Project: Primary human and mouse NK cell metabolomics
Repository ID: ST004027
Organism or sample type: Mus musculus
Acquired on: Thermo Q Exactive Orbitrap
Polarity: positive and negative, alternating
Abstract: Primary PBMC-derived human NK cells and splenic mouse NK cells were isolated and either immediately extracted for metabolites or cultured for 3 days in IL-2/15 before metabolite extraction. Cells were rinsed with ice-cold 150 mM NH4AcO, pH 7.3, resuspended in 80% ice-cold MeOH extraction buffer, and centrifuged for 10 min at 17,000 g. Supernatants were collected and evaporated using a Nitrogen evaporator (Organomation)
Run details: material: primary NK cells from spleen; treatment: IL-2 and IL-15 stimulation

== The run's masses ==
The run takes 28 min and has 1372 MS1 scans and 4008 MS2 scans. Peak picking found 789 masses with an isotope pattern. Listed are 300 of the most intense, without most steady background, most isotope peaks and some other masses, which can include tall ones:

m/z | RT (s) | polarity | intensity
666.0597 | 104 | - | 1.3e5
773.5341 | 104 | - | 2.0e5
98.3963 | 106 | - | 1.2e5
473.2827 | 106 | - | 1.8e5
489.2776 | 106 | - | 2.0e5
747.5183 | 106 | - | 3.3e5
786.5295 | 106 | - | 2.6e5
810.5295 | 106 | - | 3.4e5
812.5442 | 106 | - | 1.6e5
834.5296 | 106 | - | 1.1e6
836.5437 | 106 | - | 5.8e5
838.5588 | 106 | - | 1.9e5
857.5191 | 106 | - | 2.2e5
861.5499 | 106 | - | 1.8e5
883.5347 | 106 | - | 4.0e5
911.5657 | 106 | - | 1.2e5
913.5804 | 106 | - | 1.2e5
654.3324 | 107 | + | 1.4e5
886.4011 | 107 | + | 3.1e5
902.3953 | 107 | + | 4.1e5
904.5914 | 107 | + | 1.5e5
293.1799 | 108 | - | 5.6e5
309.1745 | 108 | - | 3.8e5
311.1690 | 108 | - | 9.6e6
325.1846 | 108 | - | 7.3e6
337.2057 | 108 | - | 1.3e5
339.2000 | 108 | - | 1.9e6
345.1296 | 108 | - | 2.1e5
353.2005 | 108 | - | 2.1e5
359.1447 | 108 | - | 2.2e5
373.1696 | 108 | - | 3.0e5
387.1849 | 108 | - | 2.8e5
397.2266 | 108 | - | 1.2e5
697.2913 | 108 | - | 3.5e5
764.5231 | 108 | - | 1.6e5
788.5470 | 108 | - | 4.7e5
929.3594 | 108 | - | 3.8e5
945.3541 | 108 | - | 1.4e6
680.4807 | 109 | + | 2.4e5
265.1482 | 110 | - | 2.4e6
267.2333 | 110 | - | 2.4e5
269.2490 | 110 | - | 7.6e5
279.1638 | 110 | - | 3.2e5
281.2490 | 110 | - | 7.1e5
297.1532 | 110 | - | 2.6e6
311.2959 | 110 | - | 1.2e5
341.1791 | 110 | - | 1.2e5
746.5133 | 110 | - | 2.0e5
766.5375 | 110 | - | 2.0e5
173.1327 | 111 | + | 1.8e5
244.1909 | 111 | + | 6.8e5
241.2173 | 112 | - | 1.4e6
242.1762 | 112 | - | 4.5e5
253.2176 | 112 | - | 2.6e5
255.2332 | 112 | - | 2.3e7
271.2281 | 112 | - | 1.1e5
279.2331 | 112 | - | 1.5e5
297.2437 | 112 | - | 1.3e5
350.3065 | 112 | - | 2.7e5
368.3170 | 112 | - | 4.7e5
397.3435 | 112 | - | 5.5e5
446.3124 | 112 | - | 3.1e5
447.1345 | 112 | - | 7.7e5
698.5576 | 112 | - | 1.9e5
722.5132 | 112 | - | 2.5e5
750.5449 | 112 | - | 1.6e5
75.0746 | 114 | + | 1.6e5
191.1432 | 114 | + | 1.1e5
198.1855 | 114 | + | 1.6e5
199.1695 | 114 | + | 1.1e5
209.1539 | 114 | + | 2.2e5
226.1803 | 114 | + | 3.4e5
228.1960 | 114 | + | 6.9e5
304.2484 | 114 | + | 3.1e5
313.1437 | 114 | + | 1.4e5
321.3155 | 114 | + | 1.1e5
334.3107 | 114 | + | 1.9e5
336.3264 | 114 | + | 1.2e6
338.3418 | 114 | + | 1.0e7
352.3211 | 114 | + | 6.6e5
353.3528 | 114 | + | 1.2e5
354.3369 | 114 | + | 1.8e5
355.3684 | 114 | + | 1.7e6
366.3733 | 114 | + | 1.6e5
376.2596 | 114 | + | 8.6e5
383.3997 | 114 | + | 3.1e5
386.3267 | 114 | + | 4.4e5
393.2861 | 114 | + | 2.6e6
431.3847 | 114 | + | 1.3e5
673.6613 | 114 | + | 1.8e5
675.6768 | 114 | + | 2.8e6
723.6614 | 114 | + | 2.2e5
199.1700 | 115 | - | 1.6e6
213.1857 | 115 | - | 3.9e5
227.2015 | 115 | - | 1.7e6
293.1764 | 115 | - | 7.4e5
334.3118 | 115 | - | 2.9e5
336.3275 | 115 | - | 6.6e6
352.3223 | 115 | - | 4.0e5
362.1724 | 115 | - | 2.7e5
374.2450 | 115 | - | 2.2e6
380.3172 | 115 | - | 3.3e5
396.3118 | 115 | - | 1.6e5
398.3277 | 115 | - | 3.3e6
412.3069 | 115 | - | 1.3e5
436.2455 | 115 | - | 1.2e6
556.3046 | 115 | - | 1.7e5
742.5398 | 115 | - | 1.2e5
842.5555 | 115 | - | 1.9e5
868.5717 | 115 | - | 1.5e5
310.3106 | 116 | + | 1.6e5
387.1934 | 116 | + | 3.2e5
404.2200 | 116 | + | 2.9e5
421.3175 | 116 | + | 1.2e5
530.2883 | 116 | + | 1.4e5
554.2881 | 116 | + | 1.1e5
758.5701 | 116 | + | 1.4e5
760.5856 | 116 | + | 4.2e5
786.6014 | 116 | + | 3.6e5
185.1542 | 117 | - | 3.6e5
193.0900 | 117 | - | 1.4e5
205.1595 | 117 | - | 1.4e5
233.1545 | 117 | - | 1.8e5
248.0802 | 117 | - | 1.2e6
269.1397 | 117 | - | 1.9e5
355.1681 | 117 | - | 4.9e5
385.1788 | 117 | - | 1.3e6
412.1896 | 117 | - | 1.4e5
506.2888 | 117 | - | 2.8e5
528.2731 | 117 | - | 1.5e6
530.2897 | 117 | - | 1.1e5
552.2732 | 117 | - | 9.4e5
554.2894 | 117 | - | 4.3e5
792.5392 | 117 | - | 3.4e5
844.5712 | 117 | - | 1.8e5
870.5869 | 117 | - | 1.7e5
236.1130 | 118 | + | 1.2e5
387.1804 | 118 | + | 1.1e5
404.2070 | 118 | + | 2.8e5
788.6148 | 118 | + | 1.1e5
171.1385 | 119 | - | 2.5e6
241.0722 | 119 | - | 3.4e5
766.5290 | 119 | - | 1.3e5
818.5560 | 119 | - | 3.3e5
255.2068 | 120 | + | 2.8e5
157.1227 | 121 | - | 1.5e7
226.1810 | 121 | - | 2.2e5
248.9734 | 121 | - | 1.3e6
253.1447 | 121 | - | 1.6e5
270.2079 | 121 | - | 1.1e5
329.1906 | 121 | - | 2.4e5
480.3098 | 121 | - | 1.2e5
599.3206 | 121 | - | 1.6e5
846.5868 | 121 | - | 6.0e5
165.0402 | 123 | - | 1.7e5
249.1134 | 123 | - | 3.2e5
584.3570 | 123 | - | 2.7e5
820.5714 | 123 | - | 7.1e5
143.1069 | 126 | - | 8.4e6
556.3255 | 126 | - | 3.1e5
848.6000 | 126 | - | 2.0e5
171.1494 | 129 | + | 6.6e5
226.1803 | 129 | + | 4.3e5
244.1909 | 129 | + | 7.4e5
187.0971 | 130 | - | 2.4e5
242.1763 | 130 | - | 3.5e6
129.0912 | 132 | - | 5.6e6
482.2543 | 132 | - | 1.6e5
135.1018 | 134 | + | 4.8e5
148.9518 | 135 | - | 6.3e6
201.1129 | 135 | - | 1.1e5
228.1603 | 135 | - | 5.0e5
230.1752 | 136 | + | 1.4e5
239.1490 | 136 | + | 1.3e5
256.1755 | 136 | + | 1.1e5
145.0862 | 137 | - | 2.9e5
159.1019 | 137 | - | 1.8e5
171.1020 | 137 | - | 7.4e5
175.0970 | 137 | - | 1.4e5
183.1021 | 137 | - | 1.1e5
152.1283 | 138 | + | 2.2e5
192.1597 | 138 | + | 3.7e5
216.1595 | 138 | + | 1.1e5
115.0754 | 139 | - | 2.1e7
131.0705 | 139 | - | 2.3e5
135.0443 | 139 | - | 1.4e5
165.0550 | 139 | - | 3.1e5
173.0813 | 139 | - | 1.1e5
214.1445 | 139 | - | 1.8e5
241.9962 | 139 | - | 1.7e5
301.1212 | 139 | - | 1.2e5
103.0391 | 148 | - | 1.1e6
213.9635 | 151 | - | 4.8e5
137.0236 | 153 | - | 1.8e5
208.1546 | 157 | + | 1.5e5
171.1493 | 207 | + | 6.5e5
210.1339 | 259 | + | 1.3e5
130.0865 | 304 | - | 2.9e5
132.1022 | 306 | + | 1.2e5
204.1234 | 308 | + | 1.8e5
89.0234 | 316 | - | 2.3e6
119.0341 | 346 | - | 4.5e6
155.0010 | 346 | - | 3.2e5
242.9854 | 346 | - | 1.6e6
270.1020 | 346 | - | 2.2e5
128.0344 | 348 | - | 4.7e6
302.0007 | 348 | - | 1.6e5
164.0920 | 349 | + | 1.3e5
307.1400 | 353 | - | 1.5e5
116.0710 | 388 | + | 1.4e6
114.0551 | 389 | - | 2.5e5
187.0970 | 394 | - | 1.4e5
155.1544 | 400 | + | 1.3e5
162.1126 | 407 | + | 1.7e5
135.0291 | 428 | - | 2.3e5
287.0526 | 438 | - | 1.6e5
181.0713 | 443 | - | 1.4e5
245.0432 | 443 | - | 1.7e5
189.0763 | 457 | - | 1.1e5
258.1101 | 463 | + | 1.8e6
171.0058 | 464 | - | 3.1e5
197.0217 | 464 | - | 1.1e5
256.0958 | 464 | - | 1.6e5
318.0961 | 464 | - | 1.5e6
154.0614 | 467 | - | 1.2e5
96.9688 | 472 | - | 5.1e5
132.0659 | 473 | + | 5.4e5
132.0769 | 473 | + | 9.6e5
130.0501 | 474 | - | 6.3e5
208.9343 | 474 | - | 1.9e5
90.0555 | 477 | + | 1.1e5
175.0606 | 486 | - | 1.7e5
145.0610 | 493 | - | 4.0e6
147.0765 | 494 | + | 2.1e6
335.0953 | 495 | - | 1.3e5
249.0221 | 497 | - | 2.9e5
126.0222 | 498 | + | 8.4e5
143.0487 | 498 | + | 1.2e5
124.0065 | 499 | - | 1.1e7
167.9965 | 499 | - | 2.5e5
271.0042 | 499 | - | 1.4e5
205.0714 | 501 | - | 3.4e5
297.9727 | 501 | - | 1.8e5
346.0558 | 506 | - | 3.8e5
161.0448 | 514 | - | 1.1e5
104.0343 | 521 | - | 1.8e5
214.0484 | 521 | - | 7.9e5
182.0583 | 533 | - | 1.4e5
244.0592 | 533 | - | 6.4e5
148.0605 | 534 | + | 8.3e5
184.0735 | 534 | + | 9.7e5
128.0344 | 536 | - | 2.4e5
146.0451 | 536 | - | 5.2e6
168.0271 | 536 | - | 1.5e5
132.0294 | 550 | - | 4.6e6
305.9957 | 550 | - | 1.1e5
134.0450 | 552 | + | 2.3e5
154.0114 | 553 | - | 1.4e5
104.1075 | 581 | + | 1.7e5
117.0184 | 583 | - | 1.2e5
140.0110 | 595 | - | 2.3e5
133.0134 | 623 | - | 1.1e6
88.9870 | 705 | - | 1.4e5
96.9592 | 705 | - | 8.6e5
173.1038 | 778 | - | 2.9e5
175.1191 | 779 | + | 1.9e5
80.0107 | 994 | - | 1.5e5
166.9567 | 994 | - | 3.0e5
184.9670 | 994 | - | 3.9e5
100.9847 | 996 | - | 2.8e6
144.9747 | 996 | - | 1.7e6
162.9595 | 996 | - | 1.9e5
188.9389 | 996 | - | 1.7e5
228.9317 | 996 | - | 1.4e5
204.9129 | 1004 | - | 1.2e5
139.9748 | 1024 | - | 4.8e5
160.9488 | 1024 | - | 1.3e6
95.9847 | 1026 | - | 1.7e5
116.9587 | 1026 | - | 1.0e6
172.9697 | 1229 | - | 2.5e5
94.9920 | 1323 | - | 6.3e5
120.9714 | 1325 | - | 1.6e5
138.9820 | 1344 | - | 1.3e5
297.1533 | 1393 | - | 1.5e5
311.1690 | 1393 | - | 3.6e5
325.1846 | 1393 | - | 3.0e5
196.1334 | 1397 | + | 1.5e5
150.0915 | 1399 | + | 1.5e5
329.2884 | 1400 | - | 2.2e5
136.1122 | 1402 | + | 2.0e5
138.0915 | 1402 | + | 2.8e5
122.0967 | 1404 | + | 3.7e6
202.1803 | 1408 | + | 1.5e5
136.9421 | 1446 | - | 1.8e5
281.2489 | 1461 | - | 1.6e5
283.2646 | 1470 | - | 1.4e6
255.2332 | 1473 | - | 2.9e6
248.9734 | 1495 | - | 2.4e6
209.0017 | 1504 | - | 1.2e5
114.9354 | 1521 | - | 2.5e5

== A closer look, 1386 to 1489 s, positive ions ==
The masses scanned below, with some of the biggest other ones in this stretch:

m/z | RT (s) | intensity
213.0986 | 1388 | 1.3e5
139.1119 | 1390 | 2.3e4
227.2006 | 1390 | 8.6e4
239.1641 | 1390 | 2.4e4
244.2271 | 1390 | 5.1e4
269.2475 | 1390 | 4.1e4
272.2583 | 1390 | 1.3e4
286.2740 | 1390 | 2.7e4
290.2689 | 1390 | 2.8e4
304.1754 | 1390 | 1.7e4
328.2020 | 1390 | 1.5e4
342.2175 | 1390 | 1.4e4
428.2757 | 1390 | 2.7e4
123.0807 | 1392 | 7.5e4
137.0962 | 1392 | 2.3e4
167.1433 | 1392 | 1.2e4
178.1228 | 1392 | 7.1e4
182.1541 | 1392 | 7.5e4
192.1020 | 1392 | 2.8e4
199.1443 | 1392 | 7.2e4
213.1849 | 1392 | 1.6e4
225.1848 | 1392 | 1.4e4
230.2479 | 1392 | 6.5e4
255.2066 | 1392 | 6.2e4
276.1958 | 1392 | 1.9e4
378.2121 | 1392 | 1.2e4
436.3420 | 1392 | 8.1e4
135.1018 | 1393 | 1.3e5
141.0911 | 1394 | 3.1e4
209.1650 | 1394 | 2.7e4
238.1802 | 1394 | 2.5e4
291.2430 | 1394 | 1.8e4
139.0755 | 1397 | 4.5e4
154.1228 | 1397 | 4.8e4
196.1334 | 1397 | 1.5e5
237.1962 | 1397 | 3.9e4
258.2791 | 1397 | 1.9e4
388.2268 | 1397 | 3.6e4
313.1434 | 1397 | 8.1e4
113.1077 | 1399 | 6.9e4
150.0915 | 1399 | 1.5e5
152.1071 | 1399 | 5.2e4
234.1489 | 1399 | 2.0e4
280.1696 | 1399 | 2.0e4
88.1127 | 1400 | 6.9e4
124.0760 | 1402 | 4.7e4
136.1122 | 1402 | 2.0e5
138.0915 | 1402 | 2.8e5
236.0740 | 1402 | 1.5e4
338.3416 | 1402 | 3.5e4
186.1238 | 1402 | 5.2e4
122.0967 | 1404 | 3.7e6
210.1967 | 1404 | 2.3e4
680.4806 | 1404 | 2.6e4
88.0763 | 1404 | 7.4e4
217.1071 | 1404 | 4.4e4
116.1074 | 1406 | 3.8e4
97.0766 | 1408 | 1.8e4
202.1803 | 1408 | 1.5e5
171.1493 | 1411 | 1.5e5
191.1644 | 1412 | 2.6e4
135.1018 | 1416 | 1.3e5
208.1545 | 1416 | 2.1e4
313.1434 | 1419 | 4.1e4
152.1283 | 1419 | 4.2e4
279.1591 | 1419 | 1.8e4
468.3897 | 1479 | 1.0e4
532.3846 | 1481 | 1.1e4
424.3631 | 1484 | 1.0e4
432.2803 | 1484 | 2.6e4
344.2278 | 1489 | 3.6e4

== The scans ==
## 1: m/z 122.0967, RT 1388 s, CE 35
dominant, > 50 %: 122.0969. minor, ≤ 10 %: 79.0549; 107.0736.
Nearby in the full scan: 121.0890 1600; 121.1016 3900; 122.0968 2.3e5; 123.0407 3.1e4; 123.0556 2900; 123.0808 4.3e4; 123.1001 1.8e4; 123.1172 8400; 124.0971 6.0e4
Tentative composition C8H12N+. Possibly formed in the source.
Peak assignments:
  122.0969 precursor
  79.0549 C6H7+ loss of C2H5N

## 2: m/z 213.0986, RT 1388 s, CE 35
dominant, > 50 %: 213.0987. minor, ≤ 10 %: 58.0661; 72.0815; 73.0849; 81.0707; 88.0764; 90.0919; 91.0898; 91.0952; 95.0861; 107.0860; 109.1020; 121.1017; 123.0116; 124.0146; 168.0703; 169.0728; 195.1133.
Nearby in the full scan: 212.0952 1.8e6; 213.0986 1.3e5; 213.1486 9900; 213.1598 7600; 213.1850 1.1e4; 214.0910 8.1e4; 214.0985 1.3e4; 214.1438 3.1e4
Ion formula C7H18NO4S+; adduct and structure open. What was isolated is the M+1 isotope of that ion.

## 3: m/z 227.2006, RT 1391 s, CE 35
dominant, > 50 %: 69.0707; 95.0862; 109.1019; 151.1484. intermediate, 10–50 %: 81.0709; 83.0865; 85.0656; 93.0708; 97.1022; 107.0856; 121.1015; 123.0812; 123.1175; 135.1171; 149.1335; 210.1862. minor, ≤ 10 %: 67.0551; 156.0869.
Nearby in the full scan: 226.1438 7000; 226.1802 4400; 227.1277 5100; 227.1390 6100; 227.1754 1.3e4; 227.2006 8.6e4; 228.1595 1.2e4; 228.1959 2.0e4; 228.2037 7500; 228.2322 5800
Ion C14H27O2+, likely [M+H]+ of C14H26O2; structure open.
Peak assignments:
  151.1484 C11H19+ loss of C3H8O2
  149.1335 C11H17+
  123.1175 C9H15+ loss of C5H12O2
  123.0812 C8H11O+
  121.1015 C9H13+
  109.1019 C8H13+ loss of C6H14O2
  107.0856 C8H11+
  97.1022 C7H13+ loss of C7H14O2
  95.0862 C7H11+ loss of C7H16O2
  93.0708 C7H9+
  85.0656 C5H9O+ loss of C9H18O
  83.0865 C6H11+ loss of C8H16O2
  81.0709 C6H9+ loss of C8H18O2
  69.0707 C5H9+ loss of C9H18O2
  67.0551 C5H7+ loss of C9H20O2

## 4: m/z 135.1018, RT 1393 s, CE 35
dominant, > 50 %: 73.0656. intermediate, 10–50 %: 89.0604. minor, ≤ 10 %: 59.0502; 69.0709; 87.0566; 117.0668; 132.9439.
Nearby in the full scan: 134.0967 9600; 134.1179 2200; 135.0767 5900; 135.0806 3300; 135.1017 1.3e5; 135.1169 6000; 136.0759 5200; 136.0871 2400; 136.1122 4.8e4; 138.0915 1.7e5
[M+H]+ of C6H14O3; a weak lead is 2-(2-Ethoxyethoxy)ethanol, CCOCCOCCO or something close to it. Class: Organooxygen compounds.
Peak assignments:
  89.0604 C4H9O2+ loss of C2H6O
  73.0656 C4H9O+ loss of C2H6O2
Structure candidates for C6H14O3 [M+H]+, most likely first:
  2-(2-Ethoxyethoxy)ethanol, CCOCCOCCO, p=0.47
  other, p=0.53

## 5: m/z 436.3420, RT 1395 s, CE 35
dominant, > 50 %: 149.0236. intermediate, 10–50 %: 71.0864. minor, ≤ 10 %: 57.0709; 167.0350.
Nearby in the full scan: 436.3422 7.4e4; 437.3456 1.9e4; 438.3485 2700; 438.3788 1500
Ion C26H46NO4+, likely [M+NH4]+ of C26H42O4; structure open.
Peak assignments:
  167.0350 C8H7O4+
  149.0236 C8H5O3+
  71.0864 C5H11+
  57.0709 C4H9+
Structure candidates for C26H42O4 [M+NH4]+, most likely first:
  Dinonyl phthalate, CCCCCCCCCOC(=O)c1ccccc1C(=O)OCCCCCCCCC, p=0.11
  Octyl decyl phthalate, CCCCCCCCCCOC(=O)c1ccccc1C(=O)OCCCCCCCC, p=0.05
  1-O-heptyl 2-O-undecyl benzene-1,2-dicarboxylate, CCCCCCCCCCCOC(=O)c1ccccc1C(=O)OCCCCCCC, p=0.04
  bis(2-ethylheptyl) benzene-1,2-dicarboxylate, CCCCCC(CC)COC(=O)c1ccccc1C(=O)OCC(CC)CCCCC, p=0.03
  other, p=0.77

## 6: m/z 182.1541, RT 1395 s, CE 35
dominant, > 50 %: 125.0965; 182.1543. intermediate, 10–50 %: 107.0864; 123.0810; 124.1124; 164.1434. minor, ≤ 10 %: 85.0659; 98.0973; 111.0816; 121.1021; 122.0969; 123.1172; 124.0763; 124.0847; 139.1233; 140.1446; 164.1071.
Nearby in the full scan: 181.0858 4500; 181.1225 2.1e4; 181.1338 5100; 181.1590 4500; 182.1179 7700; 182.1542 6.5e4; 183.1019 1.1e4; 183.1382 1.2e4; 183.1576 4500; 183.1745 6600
Ion C11H20NO+, likely [M+H]+ of C11H19NO; structure open.
Peak assignments:
  182.1543 precursor
  164.1434 C11H18N+ loss of H2O
  140.1446 C9H18N+ loss of C2H2O
  125.0965 C8H13O+ loss of C3H7N
  124.1124 C8H14N+ loss of C3H6O
  124.0763 C7H10NO+ loss of C4H10
  123.1172 C9H15+ loss of C2H5NO
  123.0810 C8H11O+ loss of C3H9N
  122.0969 C8H12N+ loss of C3H8O
  121.1021 C9H13+ loss of C2H7NO
  111.0816 C7H11O+ loss of C4H9N
  107.0864 C8H11+ loss of C3H9NO
  98.0973 C6H12N+ loss of C5H8O
  85.0659 C5H9O+ loss of C6H11N

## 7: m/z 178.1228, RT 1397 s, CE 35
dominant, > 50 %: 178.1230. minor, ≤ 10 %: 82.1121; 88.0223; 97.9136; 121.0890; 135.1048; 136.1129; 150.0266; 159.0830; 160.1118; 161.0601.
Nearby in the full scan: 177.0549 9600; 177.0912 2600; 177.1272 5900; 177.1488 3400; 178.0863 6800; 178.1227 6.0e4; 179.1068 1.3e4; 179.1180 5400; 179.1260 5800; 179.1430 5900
Tentative composition C11H16NO+.
Peak assignments:
  178.1230 precursor
  160.1118 C11H14N+ loss of H2O
  136.1129 C9H14N+ loss of C2H2O
Structure candidates for C11H15NO [M+H]+, most likely first:
  CC(=O)c1c(C)c(C)c2n1CCC2, p=0.20
  N-(2,4,6-trimethylphenyl)acetamide, CC(=O)Nc1c(C)cc(C)cc1C, p=0.09
  CC(=O)c1c(C)c(C)n2c1CCC2, p=0.08
  other, p=0.63

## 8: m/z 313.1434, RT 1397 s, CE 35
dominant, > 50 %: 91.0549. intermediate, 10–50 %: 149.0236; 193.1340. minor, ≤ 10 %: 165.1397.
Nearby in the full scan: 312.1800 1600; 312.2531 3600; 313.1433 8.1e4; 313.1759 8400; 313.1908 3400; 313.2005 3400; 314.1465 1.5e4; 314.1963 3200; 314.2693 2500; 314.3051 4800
[M+H]+ of C19H20O4; probably Benzyl butyl phthalate, CCCCOC(=O)c1ccccc1C(=O)OCc1ccccc1 or a near isomer. Class: Benzene and substituted derivatives.
Peak assignments:
  149.0236 C8H5O3+ loss of C11H16O
  91.0549 C7H7+

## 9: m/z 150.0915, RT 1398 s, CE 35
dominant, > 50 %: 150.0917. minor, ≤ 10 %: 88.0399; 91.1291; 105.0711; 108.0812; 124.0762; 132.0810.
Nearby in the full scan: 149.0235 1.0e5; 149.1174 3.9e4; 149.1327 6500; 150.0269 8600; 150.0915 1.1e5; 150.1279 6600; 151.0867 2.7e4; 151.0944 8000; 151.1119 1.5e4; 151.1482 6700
Ion C9H12NO+, likely [M+H]+ of C9H11NO; structure open.
Peak assignments:
  150.0917 precursor
  132.0810 C9H10N+ loss of H2O
  124.0762 C7H10NO+ loss of C2H2
  108.0812 C7H10N+ loss of C2H2O
  105.0711 C8H9+ loss of CH3NO

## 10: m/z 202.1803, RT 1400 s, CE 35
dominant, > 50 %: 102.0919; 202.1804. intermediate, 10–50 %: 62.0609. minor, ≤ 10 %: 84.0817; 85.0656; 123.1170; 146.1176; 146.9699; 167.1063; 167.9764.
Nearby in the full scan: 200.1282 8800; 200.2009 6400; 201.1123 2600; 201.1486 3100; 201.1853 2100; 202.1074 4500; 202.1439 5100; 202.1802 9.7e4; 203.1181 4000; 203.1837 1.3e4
Likely 4-Hydroxy-1-(2-hydroxyethyl)-2,2,6,6-tetramethylpiperidine, CC1(C)CC(O)CC(C)(C)N1CCO (C11H23NO2, [M+H]+). Class: Piperidines.
Peak assignments:
  202.1804 precursor
  146.1176 C7H16NO2+ loss of C4H8
  123.1170 C9H15+
  102.0919 C5H12NO+ loss of C6H12O
  62.0609 C2H8NO+ loss of C9H16O
Structure candidates for C11H23NO2 [M+H]+, most likely first:
  4-Hydroxy-1-(2-hydroxyethyl)-2,2,6,6-tetramethylpiperidine, CC1(C)CC(O)CC(C)(C)N1CCO, p=0.78
  1-(2-hydroxyethyl)-2,2,5,6-tetramethylpiperidin-4-ol, CC1C(O)CC(C)(C)N(CCO)C1C, p=0.04
  1-(2-hydroxyethyl)-2,2,5,5-tetramethylpiperidin-4-ol, CC1(C)CN(CCO)C(C)(C)CC1O, p=0.04
  other, p=0.14

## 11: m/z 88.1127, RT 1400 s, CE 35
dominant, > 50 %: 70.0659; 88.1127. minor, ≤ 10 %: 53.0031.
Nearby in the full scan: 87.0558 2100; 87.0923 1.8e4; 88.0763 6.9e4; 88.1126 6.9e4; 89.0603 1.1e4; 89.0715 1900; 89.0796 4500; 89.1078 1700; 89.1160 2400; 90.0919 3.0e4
Ion formula C5H14N+; adduct and structure open. The spectrum may be mixed.

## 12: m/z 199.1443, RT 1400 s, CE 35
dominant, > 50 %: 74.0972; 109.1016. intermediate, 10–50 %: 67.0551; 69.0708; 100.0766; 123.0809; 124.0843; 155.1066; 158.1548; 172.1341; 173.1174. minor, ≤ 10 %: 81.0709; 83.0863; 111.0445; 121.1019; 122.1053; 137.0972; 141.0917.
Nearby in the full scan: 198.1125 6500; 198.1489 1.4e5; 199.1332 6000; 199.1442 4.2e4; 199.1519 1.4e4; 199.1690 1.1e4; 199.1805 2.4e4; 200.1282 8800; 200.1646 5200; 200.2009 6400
Ion formula C10H19N2O2+; adduct and structure open.
Peak assignments:
  172.1341 C9H18NO2+ loss of HCN
  155.1066 C9H15O2+ loss of CH4N2
  141.0917 C8H13O2+ loss of C2H6N2
  137.0972 C9H13O+ loss of CH6N2O
  123.0809 C8H11O+ loss of C2H8N2O
  121.1019 C9H13+ loss of CH6N2O2
  111.0445 C6H7O2+ loss of C4H12N2
  109.1016 C8H13+ loss of C2H6N2O2
  100.0766 C5H10NO+ loss of C5H9NO
  83.0863 C6H11+ loss of C4H8N2O2
  81.0709 C6H9+ loss of C4H10N2O2
  74.0972 C4H12N+ loss of C6H7NO2
  69.0708 C5H9+ loss of C5H10N2O2
  67.0551 C5H7+ loss of C5H12N2O2

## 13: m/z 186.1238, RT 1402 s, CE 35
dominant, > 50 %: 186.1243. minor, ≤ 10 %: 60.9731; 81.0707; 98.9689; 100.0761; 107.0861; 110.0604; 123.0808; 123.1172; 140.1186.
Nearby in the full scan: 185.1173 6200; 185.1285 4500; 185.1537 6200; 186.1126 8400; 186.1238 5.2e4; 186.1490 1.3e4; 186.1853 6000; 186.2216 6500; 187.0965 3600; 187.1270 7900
Formula candidates: C8H16N3O2+, score 0.81. The first would be C8H15N3O2 as [M+H]+. Under C8H16N3O2+: assigned product ions: 140.1186 C7H14N3+, 110.0604 C6H8NO+, 100.0761 C5H10NO+, 81.0707 C6H9+. Neutral losses: CH2O2 to 140.1186.

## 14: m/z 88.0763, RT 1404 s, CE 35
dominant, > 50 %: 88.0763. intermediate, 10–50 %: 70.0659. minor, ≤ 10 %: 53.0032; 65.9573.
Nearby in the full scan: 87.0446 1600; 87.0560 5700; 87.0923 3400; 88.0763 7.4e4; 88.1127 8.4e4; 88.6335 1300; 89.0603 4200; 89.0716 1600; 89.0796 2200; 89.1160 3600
Ion C4H10NO+, likely [M+H]+ of C4H9NO; structure open. The spectrum may be mixed.
Peak assignments:
  88.0763 precursor
  70.0659 C4H8N+ loss of H2O
Structure candidates for C4H9NO [M+H]+, most likely first:
  2-(1-Aziridinyl)ethanol, OCCN1CC1, p=0.28
  (1-methylaziridin-2-yl)methanol, CN1CC1CO, p=0.07
  1-(methylamino)prop-2-en-1-ol, C=CC(O)NC, p=0.06
  other, p=0.59

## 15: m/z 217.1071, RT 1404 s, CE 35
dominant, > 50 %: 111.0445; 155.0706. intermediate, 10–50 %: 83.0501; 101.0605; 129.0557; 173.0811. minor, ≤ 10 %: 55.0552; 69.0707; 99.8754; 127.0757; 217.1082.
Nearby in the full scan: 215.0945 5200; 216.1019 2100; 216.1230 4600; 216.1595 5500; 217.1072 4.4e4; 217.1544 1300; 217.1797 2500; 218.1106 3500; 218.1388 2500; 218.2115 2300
[M+H]+ of C10H16O5; a weak lead is Lactone G (AA-DEG), O=C1CCCCC(=O)OCCOCCO1 or something close to it.
Peak assignments:
  217.1082 precursor
  173.0811 C8H13O4+ loss of C2H4O
  155.0706 C8H11O3+ loss of C2H6O2
  129.0557 C6H9O3+ loss of C4H8O2
  127.0757 C7H11O2+ loss of C3H6O3
  111.0445 C6H7O2+ loss of C4H10O3
  101.0605 C5H9O2+ loss of C5H8O3
  83.0501 C5H7O+ loss of C5H10O4
  69.0707 C5H9+ loss of C5H8O5
  55.0552 C4H7+ loss of C6H10O5
Structure candidates for C10H16O5 [M+H]+, most likely first:
  Lactone G (AA-DEG), O=C1CCCCC(=O)OCCOCCO1, p=0.30
  other, p=0.70

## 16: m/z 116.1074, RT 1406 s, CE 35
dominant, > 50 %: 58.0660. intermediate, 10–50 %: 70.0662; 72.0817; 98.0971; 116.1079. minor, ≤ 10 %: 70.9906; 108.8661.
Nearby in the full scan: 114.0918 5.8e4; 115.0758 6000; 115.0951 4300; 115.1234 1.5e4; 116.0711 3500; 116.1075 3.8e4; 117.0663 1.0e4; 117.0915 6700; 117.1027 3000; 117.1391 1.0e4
Ion formula C6H14NO+; adduct and structure open.
Peak assignments:
  116.1079 precursor
  98.0971 C6H12N+ loss of H2O
  72.0817 C4H10N+ loss of C2H4O
  70.0662 C4H8N+ loss of C2H6O
  58.0660 C3H8N+ loss of C3H6O

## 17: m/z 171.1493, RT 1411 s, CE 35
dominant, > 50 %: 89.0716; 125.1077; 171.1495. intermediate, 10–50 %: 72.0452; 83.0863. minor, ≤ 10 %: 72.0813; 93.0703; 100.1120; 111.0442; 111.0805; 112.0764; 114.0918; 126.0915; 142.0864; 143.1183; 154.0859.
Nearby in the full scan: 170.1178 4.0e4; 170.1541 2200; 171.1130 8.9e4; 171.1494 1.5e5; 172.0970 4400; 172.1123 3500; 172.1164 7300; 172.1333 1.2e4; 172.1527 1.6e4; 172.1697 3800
Ion C9H19N2O+, likely [M+H]+ of C9H18N2O; structure open.
Peak assignments:
  171.1495 precursor
  143.1183 C7H15N2O+ loss of C2H4
  126.0915 C7H12NO+ loss of C2H7N
  125.1077 C7H13N2+ loss of C2H6O
  111.0805 C7H11O+ loss of C2H8N2
  89.0716 C3H9N2O+ loss of C6H10
  83.0863 C6H11+ loss of C3H8N2O
  72.0452 C3H6NO+ loss of C6H13N

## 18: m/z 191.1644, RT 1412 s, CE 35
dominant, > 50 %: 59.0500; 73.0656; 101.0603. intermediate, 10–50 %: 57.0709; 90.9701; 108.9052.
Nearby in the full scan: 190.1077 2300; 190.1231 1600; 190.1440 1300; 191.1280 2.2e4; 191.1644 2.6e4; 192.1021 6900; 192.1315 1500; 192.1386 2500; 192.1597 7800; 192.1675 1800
Ion C10H23O3+, likely [M+H]+ of C10H22O3; structure open.
Peak assignments:
  101.0603 C5H9O2+
  73.0656 C4H9O+ loss of C6H14O2
  59.0500 C3H7O+ loss of C7H16O2
  57.0709 C4H9+ loss of C6H14O3

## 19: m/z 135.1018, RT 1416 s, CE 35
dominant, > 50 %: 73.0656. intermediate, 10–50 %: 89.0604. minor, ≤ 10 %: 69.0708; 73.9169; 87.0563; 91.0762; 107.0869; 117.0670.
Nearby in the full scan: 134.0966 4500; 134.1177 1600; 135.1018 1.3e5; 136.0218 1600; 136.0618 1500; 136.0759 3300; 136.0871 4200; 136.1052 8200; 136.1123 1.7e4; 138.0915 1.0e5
[M+H]+ of C6H14O3; a weak lead is 2-(2-Ethoxyethoxy)ethanol, CCOCCOCCO or something close to it. Class: Organooxygen compounds.
Peak assignments:
  89.0604 C4H9O2+ loss of C2H6O
  73.0656 C4H9O+ loss of C2H6O2
Structure candidates for C6H14O3 [M+H]+, most likely first:
  2-(2-Ethoxyethoxy)ethanol, CCOCCOCCO, p=0.47
  other, p=0.53

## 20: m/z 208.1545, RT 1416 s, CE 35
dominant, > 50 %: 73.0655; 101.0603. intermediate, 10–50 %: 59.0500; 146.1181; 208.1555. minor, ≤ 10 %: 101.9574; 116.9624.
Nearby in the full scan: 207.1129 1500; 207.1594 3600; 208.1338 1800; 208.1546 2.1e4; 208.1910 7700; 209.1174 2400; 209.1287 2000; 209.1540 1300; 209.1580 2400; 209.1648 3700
Tentative composition C9H22NO4+.
Peak assignments:
  208.1555 precursor
  101.0603 C5H9O2+
  73.0655 C4H9O+ loss of C5H13NO3
  59.0500 C3H7O+ loss of C6H15NO3

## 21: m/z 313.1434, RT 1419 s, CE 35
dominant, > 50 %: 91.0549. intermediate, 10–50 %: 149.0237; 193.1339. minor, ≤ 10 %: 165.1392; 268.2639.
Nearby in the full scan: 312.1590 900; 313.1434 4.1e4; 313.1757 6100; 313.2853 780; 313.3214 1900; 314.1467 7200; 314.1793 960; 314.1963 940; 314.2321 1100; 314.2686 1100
[M+H]+ of C19H20O4; probably Benzyl butyl phthalate, CCCCOC(=O)c1ccccc1C(=O)OCc1ccccc1 or a near isomer. Class: Benzene and substituted derivatives.
Peak assignments:
  149.0237 C8H5O3+ loss of C11H16O
  91.0549 C7H7+

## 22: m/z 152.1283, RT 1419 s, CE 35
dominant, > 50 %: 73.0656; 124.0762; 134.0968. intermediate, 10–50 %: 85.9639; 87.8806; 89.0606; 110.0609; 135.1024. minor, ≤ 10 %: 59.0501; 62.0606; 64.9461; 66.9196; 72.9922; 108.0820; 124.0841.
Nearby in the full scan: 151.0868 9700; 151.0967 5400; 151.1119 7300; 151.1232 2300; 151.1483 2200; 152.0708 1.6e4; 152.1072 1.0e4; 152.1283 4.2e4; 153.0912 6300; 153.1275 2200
[M+NH4]+ of C6H14O3; a weak lead is 2-(2-Ethoxyethoxy)ethanol, CCOCCOCCO or something close to it.

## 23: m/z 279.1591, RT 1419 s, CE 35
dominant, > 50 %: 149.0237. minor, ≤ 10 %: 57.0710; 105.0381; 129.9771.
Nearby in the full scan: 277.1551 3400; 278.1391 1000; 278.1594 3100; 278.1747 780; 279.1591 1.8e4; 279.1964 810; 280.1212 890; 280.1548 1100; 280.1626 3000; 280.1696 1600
Ion C16H23O4+, likely [M+H]+ of C16H22O4; structure open.
Peak assignments:
  149.0237 C8H5O3+ loss of C8H18O

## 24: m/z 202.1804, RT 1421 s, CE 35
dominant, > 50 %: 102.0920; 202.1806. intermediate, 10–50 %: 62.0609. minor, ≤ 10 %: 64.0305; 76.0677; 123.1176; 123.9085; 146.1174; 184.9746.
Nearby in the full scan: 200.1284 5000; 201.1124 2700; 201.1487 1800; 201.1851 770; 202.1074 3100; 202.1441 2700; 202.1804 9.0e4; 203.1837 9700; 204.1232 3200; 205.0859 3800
Likely 4-Hydroxy-1-(2-hydroxyethyl)-2,2,6,6-tetramethylpiperidine, CC1(C)CC(O)CC(C)(C)N1CCO (C11H23NO2, [M+H]+). Class: Piperidines.
Peak assignments:
  202.1806 precursor
  123.1176 C9H15+
  102.0920 C5H12NO+ loss of C6H12O
  62.0609 C2H8NO+ loss of C9H16O
Structure candidates for C11H23NO2 [M+H]+, most likely first:
  4-Hydroxy-1-(2-hydroxyethyl)-2,2,6,6-tetramethylpiperidine, CC1(C)CC(O)CC(C)(C)N1CCO, p=0.78
  1-(2-hydroxyethyl)-2,2,5,6-tetramethylpiperidin-4-ol, CC1C(O)CC(C)(C)N(CCO)C1C, p=0.04
  1-(2-hydroxyethyl)-2,2,5,5-tetramethylpiperidin-4-ol, CC1(C)CN(CCO)C(C)(C)CC1O, p=0.04
  other, p=0.14

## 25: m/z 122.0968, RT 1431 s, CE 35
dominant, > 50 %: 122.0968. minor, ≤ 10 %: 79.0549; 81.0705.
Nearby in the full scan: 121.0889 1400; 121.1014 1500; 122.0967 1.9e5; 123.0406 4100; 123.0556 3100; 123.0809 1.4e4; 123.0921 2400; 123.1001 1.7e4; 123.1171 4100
Ion formula C8H12N+; adduct and structure open. This scan alone may not settle the call.
Peak assignments:
  122.0968 precursor
  81.0705 C6H9+ loss of C2H3N
  79.0549 C6H7+ loss of C2H5N

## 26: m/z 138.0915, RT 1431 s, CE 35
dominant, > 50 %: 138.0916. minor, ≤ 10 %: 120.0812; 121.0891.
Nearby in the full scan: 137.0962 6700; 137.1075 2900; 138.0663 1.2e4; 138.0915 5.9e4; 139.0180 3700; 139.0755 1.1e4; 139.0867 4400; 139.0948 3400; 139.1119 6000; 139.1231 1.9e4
Ion C8H12NO+, likely [M+H]+ of C8H11NO; structure open.
Peak assignments:
  138.0916 precursor
  120.0812 C8H10N+ loss of H2O

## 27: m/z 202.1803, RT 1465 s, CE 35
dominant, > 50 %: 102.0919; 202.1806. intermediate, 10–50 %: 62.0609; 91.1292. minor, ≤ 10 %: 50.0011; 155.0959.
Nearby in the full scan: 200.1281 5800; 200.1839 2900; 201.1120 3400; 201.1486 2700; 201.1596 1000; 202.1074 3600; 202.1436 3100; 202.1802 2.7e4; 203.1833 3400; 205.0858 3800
Likely 4-Hydroxy-1-(2-hydroxyethyl)-2,2,6,6-tetramethylpiperidine, CC1(C)CC(O)CC(C)(C)N1CCO (C11H23NO2, [M+H]+).
Peak assignments:
  202.1806 precursor
  102.0919 C5H12NO+ loss of C6H12O
  62.0609 C2H8NO+ loss of C9H16O
Structure candidates for C11H23NO2 [M+H]+, most likely first:
  4-Hydroxy-1-(2-hydroxyethyl)-2,2,6,6-tetramethylpiperidine, CC1(C)CC(O)CC(C)(C)N1CCO, p=0.81
  other, p=0.19

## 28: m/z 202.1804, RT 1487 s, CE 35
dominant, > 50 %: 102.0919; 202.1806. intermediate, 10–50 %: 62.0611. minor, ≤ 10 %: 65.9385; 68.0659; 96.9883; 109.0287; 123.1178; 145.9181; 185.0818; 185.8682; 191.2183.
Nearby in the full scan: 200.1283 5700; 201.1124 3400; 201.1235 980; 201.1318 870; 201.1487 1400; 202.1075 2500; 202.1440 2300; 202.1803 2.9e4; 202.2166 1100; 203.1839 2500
Likely 4-Hydroxy-1-(2-hydroxyethyl)-2,2,6,6-tetramethylpiperidine, CC1(C)CC(O)CC(C)(C)N1CCO (C11H23NO2, [M+H]+).
Peak assignments:
  202.1806 precursor
  123.1178 C9H15+
  102.0919 C5H12NO+ loss of C6H12O
  62.0611 C2H8NO+ loss of C9H16O
Structure candidates for C11H23NO2 [M+H]+, most likely first:
  4-Hydroxy-1-(2-hydroxyethyl)-2,2,6,6-tetramethylpiperidine, CC1(C)CC(O)CC(C)(C)N1CCO, p=0.74
  1-(2-hydroxyethyl)-2,2,5,6-tetramethylpiperidin-4-ol, CC1C(O)CC(C)(C)N(CCO)C1C, p=0.04
  1-(2-hydroxyethyl)-2,2,5,5-tetramethylpiperidin-4-ol, CC1(C)CN(CCO)C(C)(C)CC1O, p=0.04
  other, p=0.18

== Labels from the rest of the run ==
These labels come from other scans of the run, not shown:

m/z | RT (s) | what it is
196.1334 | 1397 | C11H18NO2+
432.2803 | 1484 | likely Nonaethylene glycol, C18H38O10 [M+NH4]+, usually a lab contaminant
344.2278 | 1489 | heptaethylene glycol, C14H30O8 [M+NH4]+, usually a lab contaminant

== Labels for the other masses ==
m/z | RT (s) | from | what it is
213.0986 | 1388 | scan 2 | perhaps an isotope peak of C7H18NO4S+
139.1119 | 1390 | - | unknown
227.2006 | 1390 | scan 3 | probably C14H26O2 [M+H]+
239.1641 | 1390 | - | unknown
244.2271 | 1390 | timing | probably [M+NH4]+ of the molecule that gives 227.2006 (C14H26O2)
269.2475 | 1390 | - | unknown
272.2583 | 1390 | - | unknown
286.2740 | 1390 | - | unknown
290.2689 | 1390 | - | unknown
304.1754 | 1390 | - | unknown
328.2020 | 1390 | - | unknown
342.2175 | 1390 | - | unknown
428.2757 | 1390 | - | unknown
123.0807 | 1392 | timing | probably an in-source fragment of the molecule that gives 227.2006 (C14H26O2)
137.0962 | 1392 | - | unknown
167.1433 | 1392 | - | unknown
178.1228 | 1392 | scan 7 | tentatively C11H16NO+
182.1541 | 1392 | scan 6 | probably C11H19NO [M+H]+
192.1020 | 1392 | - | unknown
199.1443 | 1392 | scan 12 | C10H19N2O2+
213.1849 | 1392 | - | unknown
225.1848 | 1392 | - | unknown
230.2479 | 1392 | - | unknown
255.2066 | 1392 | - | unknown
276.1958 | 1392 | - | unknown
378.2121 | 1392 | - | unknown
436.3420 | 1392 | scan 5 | probably C26H42O4 [M+NH4]+
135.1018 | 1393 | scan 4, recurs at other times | tentatively 2-(2-Ethoxyethoxy)ethanol or an isomer, C6H14O3 [M+H]+, usually a lab contaminant (perhaps background, or a peak's tail)
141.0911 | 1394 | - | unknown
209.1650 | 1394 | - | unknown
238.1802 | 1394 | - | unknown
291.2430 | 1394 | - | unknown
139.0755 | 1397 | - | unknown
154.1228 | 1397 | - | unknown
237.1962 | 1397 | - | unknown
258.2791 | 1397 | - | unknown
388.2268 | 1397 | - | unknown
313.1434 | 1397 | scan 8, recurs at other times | likely Benzyl butyl phthalate or an isomer, C19H20O4 [M+H]+, usually a lab contaminant (perhaps background, or a peak's tail)
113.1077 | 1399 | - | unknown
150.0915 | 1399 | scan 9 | probably C9H11NO [M+H]+
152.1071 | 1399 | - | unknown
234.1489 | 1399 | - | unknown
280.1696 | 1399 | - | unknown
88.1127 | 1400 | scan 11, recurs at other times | probably C5H14N+ (the spectrum may be mixed) (perhaps background, or a peak's tail)
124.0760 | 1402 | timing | probably an in-source fragment of the molecule that gives 150.0915 (C9H11NO)
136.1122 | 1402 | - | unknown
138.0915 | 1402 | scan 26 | probably C8H11NO [M+H]+
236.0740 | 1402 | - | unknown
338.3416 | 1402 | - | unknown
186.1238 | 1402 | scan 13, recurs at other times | unknown (perhaps background, or a peak's tail)
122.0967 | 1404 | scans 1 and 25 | tentatively C8H12N+
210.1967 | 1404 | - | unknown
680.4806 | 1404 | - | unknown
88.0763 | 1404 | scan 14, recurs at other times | probably C4H9NO [M+H]+ (the spectrum may be mixed) (perhaps background, or a peak's tail)
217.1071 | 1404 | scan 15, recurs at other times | tentatively Lactone G (AA-DEG) or an isomer, C10H16O5 [M+H]+, usually a lab contaminant (perhaps background, or a peak's tail)
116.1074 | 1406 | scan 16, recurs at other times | C6H14NO+ (perhaps background, or a peak's tail)
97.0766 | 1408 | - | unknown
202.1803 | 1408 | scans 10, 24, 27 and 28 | likely 4-Hydroxy-1-(2-hydroxyethyl)-2,2,6,6-tetramethylpiperidine, C11H23NO2 [M+H]+, usually a lab contaminant
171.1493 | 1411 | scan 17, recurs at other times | probably C9H18N2O [M+H]+ (perhaps background, or a peak's tail)
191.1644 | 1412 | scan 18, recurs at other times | probably C10H22O3 [M+H]+ (perhaps background, or a peak's tail)
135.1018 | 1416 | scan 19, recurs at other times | tentatively 2-(2-Ethoxyethoxy)ethanol or an isomer, C6H14O3 [M+H]+, usually a lab contaminant (perhaps background, or a peak's tail)
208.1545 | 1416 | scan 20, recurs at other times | tentatively C9H22NO4+ (perhaps background, or a peak's tail)
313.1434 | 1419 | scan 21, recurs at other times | likely Benzyl butyl phthalate or an isomer, C19H20O4 [M+H]+, usually a lab contaminant (perhaps background, or a peak's tail)
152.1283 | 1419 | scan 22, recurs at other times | tentatively 2-(2-Ethoxyethoxy)ethanol or an isomer, C6H14O3 [M+NH4]+, usually a lab contaminant (perhaps background, or a peak's tail)
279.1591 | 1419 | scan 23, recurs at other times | probably C16H22O4 [M+H]+ (perhaps background, or a peak's tail)
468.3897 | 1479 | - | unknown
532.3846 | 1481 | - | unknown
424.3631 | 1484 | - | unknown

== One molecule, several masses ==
- At 1390 s, 3 masses probably come from one molecule, C14H26O2: 227.2006 [M+H]+, 244.2271 [M+NH4]+ and 123.0807 fragment.
- At 1399 s, 2 masses probably come from one molecule, C9H11NO: 150.0915 [M+H]+ and 124.0760 fragment.